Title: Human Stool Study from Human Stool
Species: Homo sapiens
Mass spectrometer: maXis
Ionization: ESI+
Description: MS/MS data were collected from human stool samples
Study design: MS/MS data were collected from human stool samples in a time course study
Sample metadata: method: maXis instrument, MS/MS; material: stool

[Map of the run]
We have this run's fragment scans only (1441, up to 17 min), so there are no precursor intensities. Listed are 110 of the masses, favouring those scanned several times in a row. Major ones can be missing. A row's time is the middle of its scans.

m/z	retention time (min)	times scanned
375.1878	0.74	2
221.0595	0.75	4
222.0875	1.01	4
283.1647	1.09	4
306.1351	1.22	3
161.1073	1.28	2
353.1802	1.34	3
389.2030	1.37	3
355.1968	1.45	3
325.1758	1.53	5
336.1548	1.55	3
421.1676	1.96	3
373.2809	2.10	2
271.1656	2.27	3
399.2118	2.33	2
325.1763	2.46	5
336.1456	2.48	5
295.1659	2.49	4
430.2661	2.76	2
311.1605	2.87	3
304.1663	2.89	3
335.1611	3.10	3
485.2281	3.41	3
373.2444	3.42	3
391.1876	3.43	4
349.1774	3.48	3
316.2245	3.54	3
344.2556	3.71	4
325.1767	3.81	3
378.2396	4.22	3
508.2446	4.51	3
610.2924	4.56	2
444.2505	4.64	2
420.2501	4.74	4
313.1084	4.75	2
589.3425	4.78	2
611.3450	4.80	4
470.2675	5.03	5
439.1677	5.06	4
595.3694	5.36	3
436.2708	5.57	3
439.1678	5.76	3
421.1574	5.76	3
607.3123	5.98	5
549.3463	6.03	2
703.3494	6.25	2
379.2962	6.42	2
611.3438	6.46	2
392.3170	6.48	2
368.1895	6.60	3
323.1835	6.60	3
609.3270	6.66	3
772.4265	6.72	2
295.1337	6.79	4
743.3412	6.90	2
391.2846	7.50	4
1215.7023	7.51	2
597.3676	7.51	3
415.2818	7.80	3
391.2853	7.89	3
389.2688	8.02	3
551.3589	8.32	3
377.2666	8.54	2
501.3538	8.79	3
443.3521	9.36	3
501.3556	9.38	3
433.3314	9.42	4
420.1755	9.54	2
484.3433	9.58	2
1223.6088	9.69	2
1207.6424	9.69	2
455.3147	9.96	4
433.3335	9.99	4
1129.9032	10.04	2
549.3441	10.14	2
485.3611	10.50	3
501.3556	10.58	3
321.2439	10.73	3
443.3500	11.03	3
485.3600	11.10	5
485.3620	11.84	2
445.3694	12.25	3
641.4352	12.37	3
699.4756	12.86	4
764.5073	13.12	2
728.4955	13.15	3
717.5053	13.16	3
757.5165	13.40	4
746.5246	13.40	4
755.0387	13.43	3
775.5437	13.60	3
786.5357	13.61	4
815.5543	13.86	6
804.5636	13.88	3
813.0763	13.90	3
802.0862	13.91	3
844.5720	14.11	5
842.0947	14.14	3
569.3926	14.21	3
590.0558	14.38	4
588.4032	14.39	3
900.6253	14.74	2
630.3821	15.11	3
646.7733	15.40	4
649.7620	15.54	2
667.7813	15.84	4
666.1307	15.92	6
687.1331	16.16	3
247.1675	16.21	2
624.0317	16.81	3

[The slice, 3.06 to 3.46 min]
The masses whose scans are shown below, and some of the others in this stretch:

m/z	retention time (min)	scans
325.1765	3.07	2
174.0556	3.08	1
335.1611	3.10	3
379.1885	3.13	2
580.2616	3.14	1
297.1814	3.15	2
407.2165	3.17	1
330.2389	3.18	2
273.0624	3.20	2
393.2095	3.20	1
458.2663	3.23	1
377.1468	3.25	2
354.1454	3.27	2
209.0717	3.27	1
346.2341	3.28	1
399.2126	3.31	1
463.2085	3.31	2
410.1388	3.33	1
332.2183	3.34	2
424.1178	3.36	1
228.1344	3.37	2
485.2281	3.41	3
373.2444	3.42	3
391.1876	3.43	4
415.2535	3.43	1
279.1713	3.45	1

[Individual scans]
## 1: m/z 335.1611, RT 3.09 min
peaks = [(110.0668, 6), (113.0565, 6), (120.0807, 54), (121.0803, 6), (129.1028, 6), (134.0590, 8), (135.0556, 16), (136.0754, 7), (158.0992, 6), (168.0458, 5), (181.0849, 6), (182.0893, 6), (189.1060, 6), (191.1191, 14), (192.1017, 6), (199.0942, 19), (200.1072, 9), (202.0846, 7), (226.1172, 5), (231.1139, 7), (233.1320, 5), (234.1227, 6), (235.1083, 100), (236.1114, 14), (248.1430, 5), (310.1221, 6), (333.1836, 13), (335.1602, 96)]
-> Ion formula probably C17H23N2O5+. (p = 0.53).
Peak assignments: 120.0807 C8H10N+ | 129.1028 C6H13N2O+ | 134.0590 C8H8NO+ | 135.0556 C7H7N2O+ | 136.0754 C8H10NO+ | 181.0849 C10H13O3+ | 191.1191 C11H15N2O+ | 192.1017 C11H14NO2+ | 200.1072 C13H14NO+ | 231.1139 C13H15N2O2+ | 235.1083 C12H15N2O3+ | 335.1602 C17H23N2O5+ (precursor)

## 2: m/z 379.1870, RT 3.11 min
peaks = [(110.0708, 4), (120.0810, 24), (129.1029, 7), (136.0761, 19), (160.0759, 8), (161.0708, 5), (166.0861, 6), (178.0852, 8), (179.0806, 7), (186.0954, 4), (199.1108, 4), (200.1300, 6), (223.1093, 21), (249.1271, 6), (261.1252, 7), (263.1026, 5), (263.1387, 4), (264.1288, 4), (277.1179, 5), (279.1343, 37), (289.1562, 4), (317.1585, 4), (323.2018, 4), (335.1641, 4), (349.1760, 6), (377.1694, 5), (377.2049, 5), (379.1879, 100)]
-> Losses from the precursor: CH2O to 349.1760. By mass alone: 129.1029 C6H13N2O+, 120.0810 C8H10N+, 110.0708 C5H8N3+. Commonly read as 120.0810 (phenylalanine immonium), though other structures fit. Tentative formulas, best first: C19H27N2O6+, score 0.19. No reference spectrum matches.

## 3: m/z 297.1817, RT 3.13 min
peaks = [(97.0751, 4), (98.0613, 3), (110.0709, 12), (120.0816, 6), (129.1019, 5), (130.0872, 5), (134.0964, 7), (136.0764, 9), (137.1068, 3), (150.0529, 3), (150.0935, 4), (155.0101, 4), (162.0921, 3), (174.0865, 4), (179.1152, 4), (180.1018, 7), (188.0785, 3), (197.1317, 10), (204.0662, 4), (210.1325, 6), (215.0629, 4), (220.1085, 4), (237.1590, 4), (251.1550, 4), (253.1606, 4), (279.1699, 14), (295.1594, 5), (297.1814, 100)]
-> Likely formula C15H24N2O4 ([M+H]+, ion C15H25N2O4+).

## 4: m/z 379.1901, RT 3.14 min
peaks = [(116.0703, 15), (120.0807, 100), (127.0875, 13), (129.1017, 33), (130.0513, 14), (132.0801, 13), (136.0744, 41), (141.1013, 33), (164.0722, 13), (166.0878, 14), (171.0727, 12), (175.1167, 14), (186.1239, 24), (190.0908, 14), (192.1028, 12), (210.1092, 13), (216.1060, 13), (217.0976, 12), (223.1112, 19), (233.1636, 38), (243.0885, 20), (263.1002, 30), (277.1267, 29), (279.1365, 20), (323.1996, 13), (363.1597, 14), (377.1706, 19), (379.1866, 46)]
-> By mass alone: 127.0875 C6H11N2O+, 120.0807 C8H10N+, 116.0703 C5H10NO2+. Commonly read as 120.0807 (phenylalanine immonium), though other structures fit. Formula: undetermined. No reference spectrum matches.

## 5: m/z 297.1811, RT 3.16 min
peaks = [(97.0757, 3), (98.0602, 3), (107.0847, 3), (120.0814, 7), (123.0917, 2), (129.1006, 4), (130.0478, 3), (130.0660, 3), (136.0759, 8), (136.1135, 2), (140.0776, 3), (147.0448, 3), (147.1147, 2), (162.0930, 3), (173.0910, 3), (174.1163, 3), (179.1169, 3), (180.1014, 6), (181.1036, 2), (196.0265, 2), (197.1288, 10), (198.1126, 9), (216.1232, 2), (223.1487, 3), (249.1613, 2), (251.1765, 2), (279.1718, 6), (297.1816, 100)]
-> Likely formula C15H24N2O4 ([M+H]+, ion C15H25N2O4+). (p = 0.82).
Peak assignments: 97.0757 C5H9N2+ | 98.0602 C5H8NO+ | 107.0847 C8H11+ | 120.0814 C8H10N+ | 123.0917 C7H11N2+ | 130.0660 C9H8N+ | 136.0759 C8H10NO+ | 147.0448 C9H7O2+ | 173.0910 C7H13N2O3+ | 174.1163 C11H14N2+• | 179.1169 C10H15N2O+ | 180.1014 C10H14NO2+ | 197.1288 C10H17N2O2+ | 198.1126 C10H16NO3+ (C5H9NO lost) | 216.1232 C10H18NO4+ (C5H7N lost) | 249.1613 C14H21N2O2+ (CH4O2 lost) | 251.1765 C14H23N2O2+ (CH2O2 lost) | 279.1718 C15H23N2O3+ (H2O lost) | 297.1816 C15H25N2O4+ (precursor)

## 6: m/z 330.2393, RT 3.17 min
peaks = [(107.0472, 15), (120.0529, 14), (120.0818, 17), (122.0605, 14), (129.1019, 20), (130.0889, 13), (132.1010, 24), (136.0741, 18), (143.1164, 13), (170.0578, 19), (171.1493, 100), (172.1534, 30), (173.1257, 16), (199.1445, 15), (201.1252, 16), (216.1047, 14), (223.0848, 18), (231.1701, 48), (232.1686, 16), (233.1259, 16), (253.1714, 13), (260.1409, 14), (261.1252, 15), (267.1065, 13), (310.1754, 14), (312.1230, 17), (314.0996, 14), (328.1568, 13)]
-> Ion formula probably C16H32N3O4+.

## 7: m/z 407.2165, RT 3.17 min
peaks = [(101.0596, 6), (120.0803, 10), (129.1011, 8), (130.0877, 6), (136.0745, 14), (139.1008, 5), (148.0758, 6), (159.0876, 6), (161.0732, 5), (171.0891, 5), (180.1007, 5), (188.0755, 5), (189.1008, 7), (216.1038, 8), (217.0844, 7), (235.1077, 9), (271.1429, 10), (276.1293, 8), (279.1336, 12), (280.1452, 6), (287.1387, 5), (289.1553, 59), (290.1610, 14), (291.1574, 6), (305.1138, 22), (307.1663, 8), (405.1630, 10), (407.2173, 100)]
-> By mass alone: 120.0803 C8H10N+. Commonly read as 120.0803 (phenylalanine immonium), though other structures fit. Formula: undetermined. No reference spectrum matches.

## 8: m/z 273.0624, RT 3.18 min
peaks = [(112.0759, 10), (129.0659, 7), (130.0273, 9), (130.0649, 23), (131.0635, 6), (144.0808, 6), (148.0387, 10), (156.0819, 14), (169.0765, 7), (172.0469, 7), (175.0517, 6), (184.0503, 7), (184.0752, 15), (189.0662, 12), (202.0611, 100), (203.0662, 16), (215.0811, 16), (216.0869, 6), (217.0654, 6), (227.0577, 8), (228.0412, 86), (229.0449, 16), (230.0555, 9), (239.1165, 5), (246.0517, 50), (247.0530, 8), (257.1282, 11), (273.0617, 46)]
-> Composition C12H9N4O4+; not identified further. (p = 0.99). Likely class: Pteridines and derivatives.
Peak assignments: 130.0649 C9H8N+ | 148.0387 C8H6NO2+ | 169.0765 C11H9N2+ | 184.0503 C10H6N3O+ (C2H3NO3 lost) | 184.0752 C10H8N4+• | 189.0662 C10H9N2O2+ (C2N2O2 lost) | 202.0611 C10H8N3O2+ (C2HNO2 lost) | 227.0577 C11H7N4O2+ (CH2O2 lost) | 228.0412 C11H6N3O3+ (CH3NO lost) | 230.0555 C11H8N3O3+ (HNCO lost) | 246.0517 C11H8N3O4+ (HCN lost) | 273.0617 C12H9N4O4+ (precursor)

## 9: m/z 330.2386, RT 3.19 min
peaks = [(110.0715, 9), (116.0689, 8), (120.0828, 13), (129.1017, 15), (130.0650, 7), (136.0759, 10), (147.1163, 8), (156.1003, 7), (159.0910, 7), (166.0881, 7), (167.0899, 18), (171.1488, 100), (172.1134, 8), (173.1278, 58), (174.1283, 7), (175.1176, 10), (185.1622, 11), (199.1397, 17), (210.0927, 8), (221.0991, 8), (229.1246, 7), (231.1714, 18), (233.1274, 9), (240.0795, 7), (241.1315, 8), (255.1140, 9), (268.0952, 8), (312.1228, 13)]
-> Composition C16H32N3O4+; not identified further. (p = 0.93).
Peak assignments: 110.0715 C5H8N3+ | 129.1017 C6H13N2O+ | 130.0650 C9H8N+ | 136.0759 C8H10NO+ | 147.1163 C11H15+ | 159.0910 C10H11N2+ | 171.1488 C9H19N2O+ | 173.1278 C8H17N2O2+ | 231.1714 C11H23N2O3+ (C5H9NO lost)
Ranked candidates for C16H31N3O4 [M+H]+: Val-Val-Ile, CCC(C)C(NC(=O)C(NC(=O)C(N)C(C)C)C(C)C)C(=O)O (15%) | COC(=O)C(NC(=O)C(NC(=O)C(N)C(C)C)C(C)C)C(C)C (4%) | other (81%)

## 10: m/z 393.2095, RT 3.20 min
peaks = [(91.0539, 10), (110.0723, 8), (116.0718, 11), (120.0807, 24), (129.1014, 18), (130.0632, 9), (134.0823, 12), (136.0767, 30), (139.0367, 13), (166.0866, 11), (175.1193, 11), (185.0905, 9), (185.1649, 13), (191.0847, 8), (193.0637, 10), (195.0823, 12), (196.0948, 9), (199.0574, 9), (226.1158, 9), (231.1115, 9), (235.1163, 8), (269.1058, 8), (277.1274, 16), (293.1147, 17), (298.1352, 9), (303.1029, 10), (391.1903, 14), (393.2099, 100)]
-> By mass alone: 136.0767 C8H10NO+, 120.0807 C8H10N+, 91.0539 C7H7+. Commonly read as 136.0767 (tyrosine immonium), 120.0807 (phenylalanine immonium), 91.0539 (benzyl or tropylium), though other structures fit. Formula: undetermined. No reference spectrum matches.

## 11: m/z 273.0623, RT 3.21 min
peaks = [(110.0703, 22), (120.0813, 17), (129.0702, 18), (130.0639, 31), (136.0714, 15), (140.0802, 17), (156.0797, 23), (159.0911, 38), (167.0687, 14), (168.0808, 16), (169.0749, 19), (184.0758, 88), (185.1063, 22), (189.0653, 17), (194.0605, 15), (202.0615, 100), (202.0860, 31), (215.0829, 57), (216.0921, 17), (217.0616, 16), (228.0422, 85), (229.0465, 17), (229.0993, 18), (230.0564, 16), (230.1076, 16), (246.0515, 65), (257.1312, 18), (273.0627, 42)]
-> Losses from the precursor: HCN to 246.0515, HNCO to 230.0564. By mass alone: 159.0911 C10H11N2+, 120.0813 C8H10N+. Commonly read as 159.0911 (tryptophan immonium), 120.0813 (phenylalanine immonium), though other structures fit. Formula: undetermined. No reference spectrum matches.

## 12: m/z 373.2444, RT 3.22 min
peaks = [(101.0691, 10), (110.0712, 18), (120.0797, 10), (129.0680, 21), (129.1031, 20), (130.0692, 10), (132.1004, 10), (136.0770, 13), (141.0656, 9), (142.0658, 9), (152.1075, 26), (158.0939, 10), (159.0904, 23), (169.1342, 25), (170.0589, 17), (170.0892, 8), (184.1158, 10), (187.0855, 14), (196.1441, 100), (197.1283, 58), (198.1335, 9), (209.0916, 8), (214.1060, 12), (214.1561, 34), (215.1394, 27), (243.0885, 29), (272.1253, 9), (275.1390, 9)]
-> Likely formula C17H32N4O5 ([M+H]+, ion C17H33N4O5+). (p = 0.80).
Peak assignments: 110.0712 C5H8N3+ | 120.0797 C8H10N+ | 129.1031 C6H13N2O+ | 141.0656 C6H9N2O2+ | 142.0658 C10H8N+ | 152.1075 C9H14NO+ | 169.1342 C9H17N2O+ | 187.0855 C11H11N2O+ | 196.1441 C10H18N3O+ | 197.1283 C10H17N2O2+ | 214.1561 C10H20N3O2+ | 215.1394 C10H19N2O3+ | 272.1253 C11H18N3O5+

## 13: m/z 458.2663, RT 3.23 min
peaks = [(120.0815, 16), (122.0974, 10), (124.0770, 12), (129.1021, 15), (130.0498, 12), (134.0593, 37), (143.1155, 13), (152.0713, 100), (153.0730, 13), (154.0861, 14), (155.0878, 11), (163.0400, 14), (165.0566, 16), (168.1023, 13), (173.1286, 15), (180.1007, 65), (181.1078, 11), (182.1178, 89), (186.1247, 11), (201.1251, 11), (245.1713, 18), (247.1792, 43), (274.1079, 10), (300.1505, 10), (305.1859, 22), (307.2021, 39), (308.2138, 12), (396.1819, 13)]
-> Ion formula probably C25H36N3O5+. (p = 0.58).
Peak assignments: 120.0815 C8H10N+ | 122.0974 C8H12N+ | 129.1021 C6H13N2O+ | 130.0498 C5H8NO3+ | 134.0593 C8H8NO+ | 152.0713 C8H10NO2+ | 154.0861 C8H12NO2+ | 163.0400 C9H7O3+ | 165.0566 C12H7N+• | 168.1023 C9H14NO2+ | 173.1286 C8H17N2O2+ | 180.1007 C10H14NO2+ | 181.1078 C7H17O5+ | 182.1178 C10H16NO2+ | 201.1251 C12H15N3+• | 247.1792 C15H23N2O+ | 274.1079 C15H16NO4+ | 300.1505 C22H20O+• | 305.1859 C17H25N2O3+ | 307.2021 C17H27N2O3+
Ranked candidates for C25H35N3O5 [M+H]+: CCOC(=O)c1c(C)[nH]c(CN(C(=O)Nc2cc(OC)ccc2OC)C2CCCCC2)c1C (11%) | CCOC(=O)c1[nH]c(C)c(CN(C(=O)Nc2ccc(OC)cc2OC)C2CCCCC2)c1C (4%) | other (85%)

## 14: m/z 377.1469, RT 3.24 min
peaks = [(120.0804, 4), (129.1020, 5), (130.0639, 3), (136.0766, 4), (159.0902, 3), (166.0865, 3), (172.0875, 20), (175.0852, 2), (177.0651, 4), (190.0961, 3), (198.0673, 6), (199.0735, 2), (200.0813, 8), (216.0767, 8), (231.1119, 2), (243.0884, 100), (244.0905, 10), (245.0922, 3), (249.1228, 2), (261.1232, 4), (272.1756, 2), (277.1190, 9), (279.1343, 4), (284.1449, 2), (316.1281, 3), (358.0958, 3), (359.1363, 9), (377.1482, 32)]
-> Riboflavin, Cc1cc2nc3c(=O)[nH]c(=O)nc-3n(CC(O)C(O)C(O)CO)c2cc1C; C17H20N4O6, [M+H]+. No standard was run. (p = 0.90).
Peak assignments: 120.0804 C8H10N+ | 129.1020 C6H13N2O+ | 136.0766 C8H10NO+ | 172.0875 C10H10N3+ | 200.0813 C11H10N3O+ | 216.0767 C11H10N3O2+ | 243.0884 C12H11N4O2+ from *n1c2nc(=O)[nH]c(=O)c-2nc2cc(C)c(C)cc21 | 261.1232 C14H17N2O3+ | 277.1190 C14H17N2O4+ | 359.1363 C17H19N4O5+ (H2O lost) | 377.1482 C17H21N4O6+ (precursor)
Ranked candidates for C17H20N4O6 [M+H]+: Riboflavin, Cc1cc2nc3c(=O)[nH]c(=O)nc-3n(CC(O)C(O)C(O)CO)c2cc1C (90%) | other (10%)

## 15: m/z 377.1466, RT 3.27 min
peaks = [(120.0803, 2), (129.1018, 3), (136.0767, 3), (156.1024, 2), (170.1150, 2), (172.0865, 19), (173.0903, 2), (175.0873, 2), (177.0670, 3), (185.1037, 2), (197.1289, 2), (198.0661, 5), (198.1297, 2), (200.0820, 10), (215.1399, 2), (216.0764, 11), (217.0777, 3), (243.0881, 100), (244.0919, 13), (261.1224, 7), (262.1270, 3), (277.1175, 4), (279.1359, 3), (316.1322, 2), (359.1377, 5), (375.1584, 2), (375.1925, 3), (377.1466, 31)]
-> Riboflavin, Cc1cc2nc3c(=O)[nH]c(=O)nc-3n(CC(O)C(O)C(O)CO)c2cc1C; C17H20N4O6, [M+H]+. No standard was run. (p = 0.92).
Peak assignments: 172.0865 C10H10N3+ | 198.0661 C11H8N3O+ | 200.0820 C11H10N3O+ | 216.0764 C11H10N3O2+ | 243.0881 C12H11N4O2+ from *n1c2nc(=O)[nH]c(=O)c-2nc2cc(C)c(C)cc21 | 261.1224 C14H17N2O3+ | 277.1175 C14H17N2O4+ | 377.1466 C17H21N4O6+ (precursor)
Ranked candidates for C17H20N4O6 [M+H]+: Riboflavin, Cc1cc2nc3c(=O)[nH]c(=O)nc-3n(CC(O)C(O)C(O)CO)c2cc1C (92%) | other (8%)

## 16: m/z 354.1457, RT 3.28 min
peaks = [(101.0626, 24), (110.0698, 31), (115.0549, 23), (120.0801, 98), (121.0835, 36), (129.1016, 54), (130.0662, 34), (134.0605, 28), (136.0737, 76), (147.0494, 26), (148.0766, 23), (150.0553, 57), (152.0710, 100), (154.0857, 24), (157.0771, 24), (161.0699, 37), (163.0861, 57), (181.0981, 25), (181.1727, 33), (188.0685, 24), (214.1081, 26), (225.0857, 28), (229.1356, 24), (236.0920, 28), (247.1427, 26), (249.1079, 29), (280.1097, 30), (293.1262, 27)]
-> Ion formula probably C19H20N3O4+. (p = 0.53).
Peak assignments: 115.0549 C9H7+ | 120.0801 C8H10N+ | 129.1016 C6H13N2O+ | 130.0662 C9H8N+ | 134.0605 C8H8NO+ | 148.0766 C9H10NO+ | 150.0553 C8H8NO2+ | 152.0710 C8H10NO2+ | 154.0857 C8H12NO2+ | 157.0771 C10H9N2+ | 161.0699 C9H9N2O+ | 163.0861 C9H11N2O+ | 181.0981 C9H13N2O2+ | 225.0857 C10H13N2O4+ | 236.0920 C12H14NO4+

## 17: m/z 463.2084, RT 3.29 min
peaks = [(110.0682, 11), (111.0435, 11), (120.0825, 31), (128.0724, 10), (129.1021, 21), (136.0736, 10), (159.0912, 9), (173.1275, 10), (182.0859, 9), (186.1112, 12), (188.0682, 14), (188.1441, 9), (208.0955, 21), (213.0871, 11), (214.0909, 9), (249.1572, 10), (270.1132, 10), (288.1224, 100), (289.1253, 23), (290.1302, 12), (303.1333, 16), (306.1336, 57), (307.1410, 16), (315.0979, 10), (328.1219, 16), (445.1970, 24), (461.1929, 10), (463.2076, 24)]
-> Ion formula probably C23H31N2O8+. (p = 0.53).
Peak assignments: 111.0435 C6H7O2+ | 129.1021 C6H13N2O+ | 159.0912 C10H11N2+ | 173.1275 C8H17N2O2+ | 186.1112 C9H16NO3+ | 188.1441 C13H18N+ | 208.0955 C11H14NO3+ | 213.0871 C9H13N2O4+ | 214.0909 C6H16NO7+ | 270.1132 C16H16NO3+ | 288.1224 C16H18NO4+ | 290.1302 C20H18O2+• | 303.1333 C16H19N2O4+ | 306.1336 C16H20NO5+ | 307.1410 C16H21NO5+• | 315.0979 C16H15N2O5+ | 328.1219 C21H16N2O2+• | 445.1970 C23H29N2O7+ (H2O lost) | 463.2076 C23H31N2O8+ (precursor)

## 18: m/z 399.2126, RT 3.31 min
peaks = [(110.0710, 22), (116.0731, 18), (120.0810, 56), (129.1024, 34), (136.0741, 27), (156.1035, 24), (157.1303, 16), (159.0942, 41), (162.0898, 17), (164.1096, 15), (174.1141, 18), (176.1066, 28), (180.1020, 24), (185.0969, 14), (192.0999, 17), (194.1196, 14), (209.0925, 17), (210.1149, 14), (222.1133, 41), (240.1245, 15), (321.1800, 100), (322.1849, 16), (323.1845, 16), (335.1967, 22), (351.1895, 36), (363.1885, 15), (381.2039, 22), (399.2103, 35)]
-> Losses from the precursor: CH2O2 + H2O to 335.1967. By mass alone: 120.0810 C8H10N+. Commonly read as 120.0810 (phenylalanine immonium), though other structures fit. Formula: undetermined. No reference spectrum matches.

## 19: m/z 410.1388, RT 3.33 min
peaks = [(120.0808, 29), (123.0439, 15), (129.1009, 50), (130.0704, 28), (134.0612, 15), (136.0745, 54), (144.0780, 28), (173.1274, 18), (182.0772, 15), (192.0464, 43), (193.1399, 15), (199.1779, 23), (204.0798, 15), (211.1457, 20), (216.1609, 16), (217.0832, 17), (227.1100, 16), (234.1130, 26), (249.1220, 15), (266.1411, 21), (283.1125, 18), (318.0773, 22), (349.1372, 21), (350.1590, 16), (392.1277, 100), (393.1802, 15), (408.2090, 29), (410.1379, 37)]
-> Losses from the precursor: H2O to 392.1277. By mass alone: 120.0808 C8H10N+. Commonly read as 120.0808 (phenylalanine immonium), though other structures fit. Formula: undetermined. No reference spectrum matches.

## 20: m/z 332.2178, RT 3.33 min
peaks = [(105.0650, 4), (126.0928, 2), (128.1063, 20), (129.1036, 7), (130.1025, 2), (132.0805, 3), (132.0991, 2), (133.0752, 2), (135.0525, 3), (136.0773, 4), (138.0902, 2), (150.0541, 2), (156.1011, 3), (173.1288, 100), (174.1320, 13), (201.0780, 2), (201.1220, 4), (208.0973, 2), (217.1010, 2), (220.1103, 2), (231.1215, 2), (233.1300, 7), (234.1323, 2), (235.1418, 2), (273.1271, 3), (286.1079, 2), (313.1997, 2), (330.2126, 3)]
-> Likely formula C15H29N3O5 ([M+H]+, ion C15H30N3O5+). (p = 0.95).
Peak assignments: 128.1063 C7H14NO+ | 173.1288 C8H17N2O2+ | 201.1220 C9H17N2O3+ | 233.1300 C13H17N2O2+

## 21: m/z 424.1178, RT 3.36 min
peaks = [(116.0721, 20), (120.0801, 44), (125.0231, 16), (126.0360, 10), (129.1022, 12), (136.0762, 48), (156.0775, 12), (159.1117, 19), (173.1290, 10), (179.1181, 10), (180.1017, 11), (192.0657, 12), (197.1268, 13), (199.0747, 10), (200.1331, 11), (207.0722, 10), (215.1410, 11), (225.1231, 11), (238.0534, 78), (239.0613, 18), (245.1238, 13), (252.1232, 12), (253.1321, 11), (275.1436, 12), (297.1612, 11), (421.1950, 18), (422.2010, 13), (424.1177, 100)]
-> By mass alone: 136.0762 C8H10NO+. Commonly read as 136.0762 (tyrosine immonium), though other structures fit. Tentative formulas, best first: C18H22N3O7S+, score 0.47. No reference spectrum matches.

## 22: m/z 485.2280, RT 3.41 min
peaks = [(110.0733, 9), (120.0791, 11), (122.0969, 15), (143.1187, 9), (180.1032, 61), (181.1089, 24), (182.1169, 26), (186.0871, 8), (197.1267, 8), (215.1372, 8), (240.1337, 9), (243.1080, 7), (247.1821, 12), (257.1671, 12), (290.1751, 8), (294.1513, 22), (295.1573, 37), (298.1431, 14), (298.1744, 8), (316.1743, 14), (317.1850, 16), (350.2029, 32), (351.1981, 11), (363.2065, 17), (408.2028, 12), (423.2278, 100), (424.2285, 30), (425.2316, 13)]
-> By mass alone: 143.1187 C7H15N2O+, 122.0969 C8H12N+. Formula: undetermined. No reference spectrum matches.

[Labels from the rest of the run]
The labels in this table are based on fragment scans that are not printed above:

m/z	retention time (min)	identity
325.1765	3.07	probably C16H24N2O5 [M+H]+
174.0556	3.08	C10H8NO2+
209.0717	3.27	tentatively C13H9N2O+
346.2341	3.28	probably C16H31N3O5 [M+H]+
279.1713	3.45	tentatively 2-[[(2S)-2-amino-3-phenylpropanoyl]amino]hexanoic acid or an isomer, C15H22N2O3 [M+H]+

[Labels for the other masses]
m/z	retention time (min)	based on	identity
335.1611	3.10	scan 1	tentatively C17H23N2O5+
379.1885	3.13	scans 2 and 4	unknown
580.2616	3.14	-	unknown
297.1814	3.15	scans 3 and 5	probably C15H24N2O4 [M+H]+
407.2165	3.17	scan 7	unknown
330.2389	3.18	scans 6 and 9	tentatively C16H32N3O4+
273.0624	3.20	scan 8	C12H9N4O4+
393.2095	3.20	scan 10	unknown
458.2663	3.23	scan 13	tentatively C25H36N3O5+
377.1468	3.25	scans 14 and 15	Riboflavin, C17H20N4O6 [M+H]+
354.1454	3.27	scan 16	tentatively C19H20N3O4+
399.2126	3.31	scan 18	unknown
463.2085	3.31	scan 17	tentatively C23H31N2O8+
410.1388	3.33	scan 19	unknown
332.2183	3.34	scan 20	probably C15H29N3O5 [M+H]+
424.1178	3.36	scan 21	unknown
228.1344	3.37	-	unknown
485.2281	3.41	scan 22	unknown
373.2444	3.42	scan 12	probably C17H32N4O5 [M+H]+
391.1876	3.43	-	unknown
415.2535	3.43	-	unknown